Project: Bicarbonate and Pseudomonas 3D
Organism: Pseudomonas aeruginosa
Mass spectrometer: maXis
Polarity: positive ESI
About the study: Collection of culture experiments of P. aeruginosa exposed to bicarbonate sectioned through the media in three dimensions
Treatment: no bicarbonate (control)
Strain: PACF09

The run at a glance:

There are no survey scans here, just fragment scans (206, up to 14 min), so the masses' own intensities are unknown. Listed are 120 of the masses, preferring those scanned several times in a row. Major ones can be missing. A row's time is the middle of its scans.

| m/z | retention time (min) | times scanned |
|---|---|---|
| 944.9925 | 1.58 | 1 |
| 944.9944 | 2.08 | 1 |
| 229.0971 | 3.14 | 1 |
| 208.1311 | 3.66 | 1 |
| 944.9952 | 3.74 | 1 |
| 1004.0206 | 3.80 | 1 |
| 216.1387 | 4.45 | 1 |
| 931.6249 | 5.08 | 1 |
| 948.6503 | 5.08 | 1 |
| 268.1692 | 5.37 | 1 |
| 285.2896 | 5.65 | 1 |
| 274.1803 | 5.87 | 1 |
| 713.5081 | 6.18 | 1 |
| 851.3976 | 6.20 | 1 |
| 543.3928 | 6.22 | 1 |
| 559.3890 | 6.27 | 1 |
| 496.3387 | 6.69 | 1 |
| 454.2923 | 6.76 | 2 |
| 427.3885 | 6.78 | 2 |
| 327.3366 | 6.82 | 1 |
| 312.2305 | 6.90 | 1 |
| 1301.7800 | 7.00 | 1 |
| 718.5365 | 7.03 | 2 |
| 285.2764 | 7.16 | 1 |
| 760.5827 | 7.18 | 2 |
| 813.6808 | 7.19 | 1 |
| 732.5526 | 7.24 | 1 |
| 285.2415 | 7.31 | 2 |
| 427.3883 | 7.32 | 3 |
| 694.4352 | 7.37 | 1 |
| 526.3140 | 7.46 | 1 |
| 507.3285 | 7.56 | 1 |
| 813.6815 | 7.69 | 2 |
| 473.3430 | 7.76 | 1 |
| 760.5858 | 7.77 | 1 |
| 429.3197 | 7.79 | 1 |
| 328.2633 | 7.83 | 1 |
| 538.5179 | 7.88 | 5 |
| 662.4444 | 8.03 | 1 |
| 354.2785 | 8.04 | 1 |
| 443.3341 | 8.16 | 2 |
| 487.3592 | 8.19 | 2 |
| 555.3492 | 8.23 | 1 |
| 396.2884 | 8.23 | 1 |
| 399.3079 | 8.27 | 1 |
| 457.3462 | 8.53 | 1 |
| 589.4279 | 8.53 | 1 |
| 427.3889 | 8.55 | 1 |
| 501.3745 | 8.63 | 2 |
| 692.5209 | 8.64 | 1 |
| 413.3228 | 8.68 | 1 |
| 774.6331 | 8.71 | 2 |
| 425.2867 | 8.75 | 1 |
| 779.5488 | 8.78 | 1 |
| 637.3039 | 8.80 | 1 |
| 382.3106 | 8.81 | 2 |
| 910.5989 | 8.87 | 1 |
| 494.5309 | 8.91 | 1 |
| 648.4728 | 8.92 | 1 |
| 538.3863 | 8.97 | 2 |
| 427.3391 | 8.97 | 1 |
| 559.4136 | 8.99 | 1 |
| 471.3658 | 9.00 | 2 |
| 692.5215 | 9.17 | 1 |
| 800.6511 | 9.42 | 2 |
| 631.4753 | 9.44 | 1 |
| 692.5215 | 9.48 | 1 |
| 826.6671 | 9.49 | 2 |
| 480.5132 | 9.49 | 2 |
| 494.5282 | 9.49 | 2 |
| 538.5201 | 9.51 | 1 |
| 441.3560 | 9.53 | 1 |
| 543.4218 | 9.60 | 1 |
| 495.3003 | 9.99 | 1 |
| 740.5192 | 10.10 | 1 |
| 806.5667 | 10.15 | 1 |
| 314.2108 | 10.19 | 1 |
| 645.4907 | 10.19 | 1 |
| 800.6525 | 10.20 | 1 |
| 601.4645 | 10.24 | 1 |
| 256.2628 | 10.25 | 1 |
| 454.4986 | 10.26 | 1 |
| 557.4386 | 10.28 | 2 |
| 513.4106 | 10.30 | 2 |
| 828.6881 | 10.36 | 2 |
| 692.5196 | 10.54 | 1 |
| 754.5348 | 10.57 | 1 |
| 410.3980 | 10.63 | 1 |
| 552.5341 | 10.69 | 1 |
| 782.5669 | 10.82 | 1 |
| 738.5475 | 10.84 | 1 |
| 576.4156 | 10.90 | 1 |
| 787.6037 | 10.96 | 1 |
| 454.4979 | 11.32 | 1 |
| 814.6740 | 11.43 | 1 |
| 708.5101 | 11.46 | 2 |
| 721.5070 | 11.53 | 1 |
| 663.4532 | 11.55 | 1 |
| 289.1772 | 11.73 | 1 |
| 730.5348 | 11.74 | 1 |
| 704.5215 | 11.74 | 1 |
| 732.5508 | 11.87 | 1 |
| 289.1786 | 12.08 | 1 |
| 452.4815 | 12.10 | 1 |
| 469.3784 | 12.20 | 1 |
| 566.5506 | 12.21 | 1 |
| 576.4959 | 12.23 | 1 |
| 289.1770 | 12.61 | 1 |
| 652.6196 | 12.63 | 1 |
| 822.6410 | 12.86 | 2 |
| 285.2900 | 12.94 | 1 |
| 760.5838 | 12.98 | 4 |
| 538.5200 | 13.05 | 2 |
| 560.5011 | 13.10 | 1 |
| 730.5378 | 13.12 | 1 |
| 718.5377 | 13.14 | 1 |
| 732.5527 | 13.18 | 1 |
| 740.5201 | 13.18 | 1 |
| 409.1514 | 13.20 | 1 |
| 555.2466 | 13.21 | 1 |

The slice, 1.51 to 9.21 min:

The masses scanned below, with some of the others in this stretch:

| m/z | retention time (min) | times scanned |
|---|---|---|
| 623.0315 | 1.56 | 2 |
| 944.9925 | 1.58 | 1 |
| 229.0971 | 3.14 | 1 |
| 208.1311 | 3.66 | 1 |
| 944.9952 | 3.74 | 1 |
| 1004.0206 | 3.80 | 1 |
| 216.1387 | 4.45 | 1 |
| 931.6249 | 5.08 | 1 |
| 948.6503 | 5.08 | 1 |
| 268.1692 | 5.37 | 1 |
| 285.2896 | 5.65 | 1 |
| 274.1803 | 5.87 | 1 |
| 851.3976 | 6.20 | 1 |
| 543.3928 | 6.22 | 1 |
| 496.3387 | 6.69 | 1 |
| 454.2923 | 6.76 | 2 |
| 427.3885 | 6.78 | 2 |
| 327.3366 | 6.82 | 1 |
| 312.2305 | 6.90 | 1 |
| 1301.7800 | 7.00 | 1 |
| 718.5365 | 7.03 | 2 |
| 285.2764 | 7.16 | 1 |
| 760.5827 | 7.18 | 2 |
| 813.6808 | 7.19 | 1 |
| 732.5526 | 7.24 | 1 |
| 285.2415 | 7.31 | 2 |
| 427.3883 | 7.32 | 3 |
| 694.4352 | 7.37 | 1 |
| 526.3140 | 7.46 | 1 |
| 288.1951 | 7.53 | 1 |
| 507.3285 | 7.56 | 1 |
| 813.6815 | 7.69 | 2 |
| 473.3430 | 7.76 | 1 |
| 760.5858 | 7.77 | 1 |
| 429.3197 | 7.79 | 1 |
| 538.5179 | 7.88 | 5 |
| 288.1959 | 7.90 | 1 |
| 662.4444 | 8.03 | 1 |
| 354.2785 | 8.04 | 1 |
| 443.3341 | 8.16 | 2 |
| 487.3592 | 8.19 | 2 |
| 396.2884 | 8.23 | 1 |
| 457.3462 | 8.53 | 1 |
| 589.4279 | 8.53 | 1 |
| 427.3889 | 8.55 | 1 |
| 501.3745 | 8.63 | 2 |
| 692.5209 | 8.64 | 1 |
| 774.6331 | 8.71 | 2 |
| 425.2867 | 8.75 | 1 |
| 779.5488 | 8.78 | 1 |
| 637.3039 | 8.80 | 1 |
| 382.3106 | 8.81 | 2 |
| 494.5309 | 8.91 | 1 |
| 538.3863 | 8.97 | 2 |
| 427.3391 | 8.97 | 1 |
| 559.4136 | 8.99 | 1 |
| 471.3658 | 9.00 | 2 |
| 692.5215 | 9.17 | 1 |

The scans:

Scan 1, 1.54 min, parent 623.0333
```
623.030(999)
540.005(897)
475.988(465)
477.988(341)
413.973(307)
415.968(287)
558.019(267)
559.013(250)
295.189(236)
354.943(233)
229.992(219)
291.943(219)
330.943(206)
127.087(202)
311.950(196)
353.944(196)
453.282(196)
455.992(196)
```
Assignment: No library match. No formula scored well. Mass differences fit CH2O2 + H2O to 559.013. By mass alone: 127.087 C6H11N2O+.

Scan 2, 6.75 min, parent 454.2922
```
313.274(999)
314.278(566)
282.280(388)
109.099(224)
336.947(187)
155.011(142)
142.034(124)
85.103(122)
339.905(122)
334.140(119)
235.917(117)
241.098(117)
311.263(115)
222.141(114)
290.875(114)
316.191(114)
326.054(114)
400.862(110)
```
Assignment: Fragments are those of a lysophosphatidylethanolamine. Mass fits LPE 16:0, C21H44NO7P, as [M+H]+. The spectrum gives chain length, not branching or attachment site.
Peak formulas, by exact mass:
  155.011 = C3H8O5P+
  241.098 = C12H18O3P+
  282.280 = C18H36NO+ (C3H9O6P lost)
  313.274 = C19H37O3+ (C2H8NO4P lost)

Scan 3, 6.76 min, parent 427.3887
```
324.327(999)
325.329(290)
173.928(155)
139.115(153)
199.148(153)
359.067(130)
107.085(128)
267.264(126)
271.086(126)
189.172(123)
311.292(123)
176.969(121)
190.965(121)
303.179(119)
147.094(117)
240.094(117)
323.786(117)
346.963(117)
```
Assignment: Best ion formula, uncertain: C25H51N2O3+. Some main peaks are unassigned, so the spectrum may be mixed.

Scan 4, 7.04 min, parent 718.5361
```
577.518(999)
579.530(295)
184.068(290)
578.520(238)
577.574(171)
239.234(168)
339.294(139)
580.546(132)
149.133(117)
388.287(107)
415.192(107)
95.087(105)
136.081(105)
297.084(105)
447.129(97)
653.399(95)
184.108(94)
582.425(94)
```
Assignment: Composition C39H77NO8P+; not identified further. Confidence 0.96. Likely class: Glycerophospholipids.
Peak formulas, by exact mass:
  149.133 = C11H17+
  184.108 = C6H19NO3P+
  339.294 = C24H37N+•
  577.518 = C37H69O4+ (C2H8NO4P lost)

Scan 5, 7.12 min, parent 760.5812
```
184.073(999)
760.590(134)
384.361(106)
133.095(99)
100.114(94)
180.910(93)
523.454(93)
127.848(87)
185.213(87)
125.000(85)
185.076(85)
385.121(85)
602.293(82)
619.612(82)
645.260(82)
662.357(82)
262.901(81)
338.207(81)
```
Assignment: [M+H]+ of PC 34:1, C42H82NO8P (rule-based lipid annotation).
Peak formulas, by exact mass:
  125.000 = C2H6O4P+
  184.073 = C5H15NO4P+
  338.207 = C15H33NO5P+
  384.361 = C27H46N+
  760.590 = precursor

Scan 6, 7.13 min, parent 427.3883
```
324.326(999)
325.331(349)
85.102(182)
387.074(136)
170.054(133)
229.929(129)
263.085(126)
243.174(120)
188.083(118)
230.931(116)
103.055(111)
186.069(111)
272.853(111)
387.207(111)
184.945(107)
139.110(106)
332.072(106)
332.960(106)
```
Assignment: Best ion formula, uncertain: C25H51N2O3+. A better scan would help confirm this.

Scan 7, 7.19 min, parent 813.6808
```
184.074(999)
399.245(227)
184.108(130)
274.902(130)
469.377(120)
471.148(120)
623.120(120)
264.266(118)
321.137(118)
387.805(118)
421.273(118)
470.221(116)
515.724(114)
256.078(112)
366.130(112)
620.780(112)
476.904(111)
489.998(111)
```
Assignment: SM 42:2;O2, C47H93N2O6P, [M+H]+; sphingomyelin by its class-specific fragments.
Peak formulas, by exact mass:
  184.074 = C5H15NO4P+
  184.108 = C6H19NO3P+

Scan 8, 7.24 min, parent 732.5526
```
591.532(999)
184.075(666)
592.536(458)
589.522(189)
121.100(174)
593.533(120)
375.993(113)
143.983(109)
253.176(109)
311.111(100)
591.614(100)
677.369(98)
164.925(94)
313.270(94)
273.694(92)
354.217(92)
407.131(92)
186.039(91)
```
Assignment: Composition C40H79NO8P+; not identified further. Confidence 0.99. Likely class: Glycerophospholipids.
Peak formulas, by exact mass:
  121.100 = C9H13+
  143.983 = C4H3NO3P+
  184.075 = C12H10NO+
  186.039 = C7H8NO5+
  354.217 = C19H33NO3P+
  589.522 = C38H69O4+
  591.532 = C38H71O4+ (C2H8NO4P lost)

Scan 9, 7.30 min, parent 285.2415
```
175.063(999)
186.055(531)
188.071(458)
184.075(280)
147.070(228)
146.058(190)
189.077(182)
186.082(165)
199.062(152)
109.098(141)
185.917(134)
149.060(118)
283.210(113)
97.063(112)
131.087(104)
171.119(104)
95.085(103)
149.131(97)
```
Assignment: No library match. No formula scored well.

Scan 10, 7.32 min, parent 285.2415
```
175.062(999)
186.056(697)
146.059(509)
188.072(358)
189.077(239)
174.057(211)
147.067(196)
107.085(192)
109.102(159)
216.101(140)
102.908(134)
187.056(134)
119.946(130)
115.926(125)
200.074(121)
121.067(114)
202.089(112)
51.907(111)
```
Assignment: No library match. No formula scored well. By mass alone: 109.102 C8H13+.

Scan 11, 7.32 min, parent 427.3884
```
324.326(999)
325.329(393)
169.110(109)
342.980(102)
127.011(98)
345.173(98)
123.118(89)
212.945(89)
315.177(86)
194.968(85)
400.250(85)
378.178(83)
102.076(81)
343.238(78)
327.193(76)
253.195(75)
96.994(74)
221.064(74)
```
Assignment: Best ion formula, uncertain: C25H51N2O3+. Confidence 0.57.
Peak formulas, by exact mass:
  123.118 = C9H15+
  324.326 = C21H42NO+ (C4H9NO2 lost)
Chance of each structure for C25H50N2O3 [M+H]+:
  carboxymethyl-dimethyl-[3-(octadecanoylamino)propyl]azanium, CCCCCCCCCCCCCCCCCC(=O)NCCC[N+](C)(C)CC(=O)[O-]: 38%
  CC(C)CCCCCCCCCCCCCCC(=O)NCCC[N+](C)(C)CC(=O)[O-]: 3%
  none of these: 59%

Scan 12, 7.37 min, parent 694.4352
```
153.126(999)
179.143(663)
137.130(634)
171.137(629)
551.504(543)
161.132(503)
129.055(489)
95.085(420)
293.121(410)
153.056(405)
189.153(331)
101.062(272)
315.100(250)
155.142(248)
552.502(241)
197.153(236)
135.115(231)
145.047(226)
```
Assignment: Best ion formula, uncertain: C34H64NO13+. Confidence 0.57.
Peak formulas, by exact mass:
  95.085 = C7H11+
  129.055 = C6H9O3+
  153.126 = C10H17O+
  155.142 = C10H19O+
  161.132 = C12H17+
  171.137 = C10H19O2+
  179.143 = C12H19O+
  197.153 = C12H21O2+
  293.121 = C12H21O8+
  315.100 = C21H15O3+

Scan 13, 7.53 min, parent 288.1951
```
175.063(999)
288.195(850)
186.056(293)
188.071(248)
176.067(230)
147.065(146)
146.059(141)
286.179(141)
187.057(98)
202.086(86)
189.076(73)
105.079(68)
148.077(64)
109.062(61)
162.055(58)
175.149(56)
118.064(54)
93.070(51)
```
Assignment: Composition C18H26NO2+; not identified further. Confidence 0.98. Likely class: Quinolines and derivatives.
Peak formulas, by exact mass:
  93.070 = C7H9+ (C11H17NO2 lost)
  118.064 = C8H8N+ (C10H18O2 lost)
  146.059 = C9H8NO+ (C9H18O lost)
  148.077 = C9H10NO+ (C9H16O lost)
  162.055 = C9H8NO2+ (C9H18 lost)
  175.063 = C10H9NO2+•
  188.071 = C11H10NO2+ (C7H16 lost)
  202.086 = C12H12NO2+ (C6H14 lost)
  288.195 = precursor

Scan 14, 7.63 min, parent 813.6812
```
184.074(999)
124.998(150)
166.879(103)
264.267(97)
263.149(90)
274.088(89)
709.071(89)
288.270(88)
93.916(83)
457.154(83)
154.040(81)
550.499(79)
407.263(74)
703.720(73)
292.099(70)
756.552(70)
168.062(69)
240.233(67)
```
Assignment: Lipid: SM 42:2;O2 (C47H93N2O6P, [M+H]+). Only the total of carbons and double bonds is known.
Peak formulas, by exact mass:
  124.998 = C4HN2O3+
  184.074 = C5H15NO4P+
  240.233 = C15H30NO+
  264.267 = C18H34N+
  288.270 = C20H34N+

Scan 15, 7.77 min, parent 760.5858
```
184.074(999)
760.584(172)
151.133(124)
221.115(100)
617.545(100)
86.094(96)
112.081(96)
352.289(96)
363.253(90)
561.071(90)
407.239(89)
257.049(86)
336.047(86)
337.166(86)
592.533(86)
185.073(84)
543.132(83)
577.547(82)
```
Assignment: Lipid: PC 34:1 (C42H82NO8P, [M+H]+).
Peak formulas, by exact mass:
  184.074 = C5H15NO4P+
  363.253 = C22H35O4+
  760.584 = precursor

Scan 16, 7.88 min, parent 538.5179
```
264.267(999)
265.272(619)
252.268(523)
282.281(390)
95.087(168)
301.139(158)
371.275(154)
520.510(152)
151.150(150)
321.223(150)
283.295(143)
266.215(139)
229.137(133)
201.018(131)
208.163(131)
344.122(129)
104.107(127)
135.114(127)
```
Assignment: Cer 18:1;O2/16:0, C34H67NO3, [M+H]+; ceramide by its class-specific fragments.
Peak formulas, by exact mass:
  252.268 = C17H34N+
  264.267 = C18H34N+
  520.510 = C34H66NO2+ (H2O lost)

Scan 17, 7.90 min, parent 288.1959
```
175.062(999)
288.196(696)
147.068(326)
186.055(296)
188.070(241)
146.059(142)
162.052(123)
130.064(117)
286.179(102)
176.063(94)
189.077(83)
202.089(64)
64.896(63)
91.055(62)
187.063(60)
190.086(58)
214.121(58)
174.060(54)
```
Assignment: Composition C18H26NO2+; not identified further. Confidence 0.98. Likely class: Quinolines and derivatives.
Peak formulas, by exact mass:
  91.055 = C7H7+ (C11H19NO2 lost)
  130.064 = C9H8N+ (C9H18O2 lost)
  146.059 = C9H8NO+ (C9H18O lost)
  147.068 = C9H9NO+•
  175.062 = C10H9NO2+•
  188.070 = C11H10NO2+ (C7H16 lost)
  190.086 = C11H12NO2+ (C7H14 lost)
  214.121 = C14H16NO+ (C4H10O lost)
  288.196 = precursor

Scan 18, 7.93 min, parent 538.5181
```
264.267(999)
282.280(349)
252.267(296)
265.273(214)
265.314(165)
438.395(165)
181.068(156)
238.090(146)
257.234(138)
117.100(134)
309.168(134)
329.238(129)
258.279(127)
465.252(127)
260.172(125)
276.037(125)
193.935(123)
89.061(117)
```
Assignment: ceramide; Cer 18:1;O2/16:0; C34H67NO3; [M+H]+.
Peak formulas, by exact mass:
  252.267 = C17H34N+
  258.279 = C16H36NO+
  264.267 = C18H34N+
  282.280 = C18H36NO+
  438.395 = C27H52NO3+ (C7H16 lost)

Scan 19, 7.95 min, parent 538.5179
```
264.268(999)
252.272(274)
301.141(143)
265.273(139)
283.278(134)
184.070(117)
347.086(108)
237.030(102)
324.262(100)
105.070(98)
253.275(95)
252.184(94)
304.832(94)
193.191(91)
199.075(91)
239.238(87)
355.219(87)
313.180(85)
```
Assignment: Lipid: Cer 18:1;O2/16:0 (C34H67NO3, [M+H]+).
Peak formulas, by exact mass:
  105.070 = C8H9+
  264.268 = C18H34N+

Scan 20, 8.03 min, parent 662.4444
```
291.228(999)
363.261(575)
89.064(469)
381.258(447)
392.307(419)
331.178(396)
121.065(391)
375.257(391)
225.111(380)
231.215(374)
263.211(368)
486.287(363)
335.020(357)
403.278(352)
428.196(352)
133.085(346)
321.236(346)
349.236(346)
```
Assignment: Best ion formula, uncertain: C34H64NO11+. This spectrum alone may not be enough to confirm it.

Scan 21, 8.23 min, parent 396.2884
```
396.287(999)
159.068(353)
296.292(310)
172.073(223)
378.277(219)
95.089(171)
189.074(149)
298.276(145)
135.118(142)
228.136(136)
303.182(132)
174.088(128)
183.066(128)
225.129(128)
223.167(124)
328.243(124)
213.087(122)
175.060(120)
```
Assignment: Best ion formula, uncertain: C26H38NO2+. A better scan would help confirm this. Some main peaks are unassigned, so the spectrum may be mixed.

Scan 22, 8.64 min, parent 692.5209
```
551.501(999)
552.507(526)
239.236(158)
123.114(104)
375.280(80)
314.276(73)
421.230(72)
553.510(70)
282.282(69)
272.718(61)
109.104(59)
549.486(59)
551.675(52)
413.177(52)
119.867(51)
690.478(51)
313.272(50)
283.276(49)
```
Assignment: phosphatidylethanolamine; PE 32:0; C37H74NO8P; [M+H]+.
Peak formulas, by exact mass:
  239.236 = C16H31O+
  313.272 = C19H37O3+
  549.486 = C35H65O4+
  551.501 = C35H67O4+ (C2H8NO4P lost)

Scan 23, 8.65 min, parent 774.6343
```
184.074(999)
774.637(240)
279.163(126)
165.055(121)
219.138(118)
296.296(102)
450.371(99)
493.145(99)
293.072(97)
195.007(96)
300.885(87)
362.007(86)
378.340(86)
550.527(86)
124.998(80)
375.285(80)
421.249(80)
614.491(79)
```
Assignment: [M+H]+ of PC O-36:1, C44H88NO7P (rule-based lipid annotation). Sum composition; the individual chains are not resolved.
Peak formulas, by exact mass:
  165.055 = C9H9O3+
  184.074 = C5H15NO4P+
  219.138 = C14H19O2+
  296.296 = C19H38NO+
  450.371 = C24H53NO4P+
  614.491 = C35H69NO5P+ (C9H20O2 lost)
  774.637 = precursor

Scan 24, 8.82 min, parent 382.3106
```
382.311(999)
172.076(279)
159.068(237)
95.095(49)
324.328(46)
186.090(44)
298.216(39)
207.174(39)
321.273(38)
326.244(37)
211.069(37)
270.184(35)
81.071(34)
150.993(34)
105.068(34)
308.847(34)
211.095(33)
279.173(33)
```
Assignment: Best ion formula, uncertain: C26H40NO+.

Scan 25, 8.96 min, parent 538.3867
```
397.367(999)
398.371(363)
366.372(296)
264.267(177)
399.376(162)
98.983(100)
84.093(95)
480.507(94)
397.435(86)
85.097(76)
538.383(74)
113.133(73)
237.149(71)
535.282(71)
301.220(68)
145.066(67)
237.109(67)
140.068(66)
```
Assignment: lysophosphatidylethanolamine; LPE 22:0; C27H56NO7P; [M+H]+.
Peak formulas, by exact mass:
  113.133 = C8H17+
  237.149 = C14H21O3+
  264.267 = C18H34N+
  366.372 = C24H48NO+ (C3H9O6P lost)
  397.367 = C25H49O3+ (C2H8NO4P lost)
  538.383 = precursor

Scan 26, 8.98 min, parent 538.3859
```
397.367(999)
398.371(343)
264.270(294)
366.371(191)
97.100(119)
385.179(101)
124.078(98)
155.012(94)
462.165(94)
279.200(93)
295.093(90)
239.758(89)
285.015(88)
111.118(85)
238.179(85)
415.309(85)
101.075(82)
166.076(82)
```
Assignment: LPE 22:0, C27H56NO7P, [M+H]+; lysophosphatidylethanolamine by its class-specific fragments.
Peak formulas, by exact mass:
  97.100 = C7H13+
  111.118 = C8H15+
  238.179 = C14H24NO2+
  264.270 = C18H34N+
  295.093 = C11H20O7P+
  366.371 = C24H48NO+ (C3H9O6P lost)
  397.367 = C25H49O3+ (C2H8NO4P lost)

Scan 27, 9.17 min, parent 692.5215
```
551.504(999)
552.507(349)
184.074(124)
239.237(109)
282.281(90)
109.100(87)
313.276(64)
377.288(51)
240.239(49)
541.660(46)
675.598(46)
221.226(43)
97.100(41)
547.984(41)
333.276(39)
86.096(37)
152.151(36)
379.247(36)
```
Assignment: Composition C37H75NO8P+; not identified further. Confidence 1.00.
Peak formulas, by exact mass:
  97.100 = C7H13+
  109.100 = C8H13+
  221.226 = C16H29+
  239.237 = C16H31O+
  551.504 = C35H67O4+ (C2H8NO4P lost)

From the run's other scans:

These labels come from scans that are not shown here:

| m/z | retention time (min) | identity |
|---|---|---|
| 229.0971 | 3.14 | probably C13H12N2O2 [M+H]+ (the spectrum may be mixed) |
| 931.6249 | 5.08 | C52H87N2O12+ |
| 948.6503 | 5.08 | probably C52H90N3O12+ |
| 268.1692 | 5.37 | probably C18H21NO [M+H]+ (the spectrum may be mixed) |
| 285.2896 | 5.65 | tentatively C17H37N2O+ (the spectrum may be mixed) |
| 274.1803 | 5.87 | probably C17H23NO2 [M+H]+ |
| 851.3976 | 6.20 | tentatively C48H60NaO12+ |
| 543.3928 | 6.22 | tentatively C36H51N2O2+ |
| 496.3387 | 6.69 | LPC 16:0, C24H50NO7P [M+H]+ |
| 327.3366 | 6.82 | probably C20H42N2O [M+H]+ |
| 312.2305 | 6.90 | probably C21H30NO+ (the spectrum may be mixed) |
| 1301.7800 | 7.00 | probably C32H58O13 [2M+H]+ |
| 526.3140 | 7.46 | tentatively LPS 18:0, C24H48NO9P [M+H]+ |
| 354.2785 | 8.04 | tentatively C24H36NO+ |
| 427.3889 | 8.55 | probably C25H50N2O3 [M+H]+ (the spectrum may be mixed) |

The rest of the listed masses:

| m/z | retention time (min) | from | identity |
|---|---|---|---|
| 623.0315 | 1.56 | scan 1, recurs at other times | unassigned (perhaps background, or a peak's tail) |
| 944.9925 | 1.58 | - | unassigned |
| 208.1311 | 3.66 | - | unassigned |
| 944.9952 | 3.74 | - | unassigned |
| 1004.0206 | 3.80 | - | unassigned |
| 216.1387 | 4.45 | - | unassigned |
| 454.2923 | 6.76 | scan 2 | LPE 16:0, C21H44NO7P [M+H]+ |
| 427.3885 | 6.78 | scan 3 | tentatively C25H51N2O3+ (the spectrum may be mixed) |
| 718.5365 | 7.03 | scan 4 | C39H77NO8P+ |
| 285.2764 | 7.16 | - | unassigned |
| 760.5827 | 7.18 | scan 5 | PC 34:1, C42H82NO8P [M+H]+ |
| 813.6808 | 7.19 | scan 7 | SM 42:2;O2, C47H93N2O6P [M+H]+ |
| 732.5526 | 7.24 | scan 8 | C40H79NO8P+ |
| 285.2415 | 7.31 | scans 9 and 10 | unassigned |
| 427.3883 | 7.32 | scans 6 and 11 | tentatively C25H51N2O3+ |
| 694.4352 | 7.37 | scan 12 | tentatively C34H64NO13+ |
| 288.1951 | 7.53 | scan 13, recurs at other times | C18H26NO2+ (perhaps background, or a peak's tail) |
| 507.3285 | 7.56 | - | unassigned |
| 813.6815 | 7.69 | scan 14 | SM 42:2;O2, C47H93N2O6P [M+H]+ |
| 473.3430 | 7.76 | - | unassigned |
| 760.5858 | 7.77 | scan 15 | PC 34:1, C42H82NO8P [M+H]+ |
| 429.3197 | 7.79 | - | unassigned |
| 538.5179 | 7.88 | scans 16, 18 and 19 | Cer 18:1;O2/16:0, C34H67NO3 [M+H]+ |
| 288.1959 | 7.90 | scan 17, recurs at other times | C18H26NO2+ (perhaps background, or a peak's tail) |
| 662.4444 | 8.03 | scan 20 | tentatively C34H64NO11+ |
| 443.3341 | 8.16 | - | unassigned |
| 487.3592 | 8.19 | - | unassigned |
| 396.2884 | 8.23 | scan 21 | tentatively C26H38NO2+ (the spectrum may be mixed) |
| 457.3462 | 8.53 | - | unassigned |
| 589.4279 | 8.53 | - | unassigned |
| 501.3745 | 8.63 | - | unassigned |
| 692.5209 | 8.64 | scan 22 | PE 32:0, C37H74NO8P [M+H]+ |
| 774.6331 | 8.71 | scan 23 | PC O-36:1, C44H88NO7P [M+H]+ |
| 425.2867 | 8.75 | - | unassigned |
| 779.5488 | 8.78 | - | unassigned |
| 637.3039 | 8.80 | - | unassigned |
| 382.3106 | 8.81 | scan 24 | tentatively C26H40NO+ |
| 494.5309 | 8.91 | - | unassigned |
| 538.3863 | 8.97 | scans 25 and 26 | LPE 22:0, C27H56NO7P [M+H]+ |
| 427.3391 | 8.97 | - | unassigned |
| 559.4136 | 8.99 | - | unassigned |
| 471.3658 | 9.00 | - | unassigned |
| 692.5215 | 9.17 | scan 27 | C37H75NO8P+ |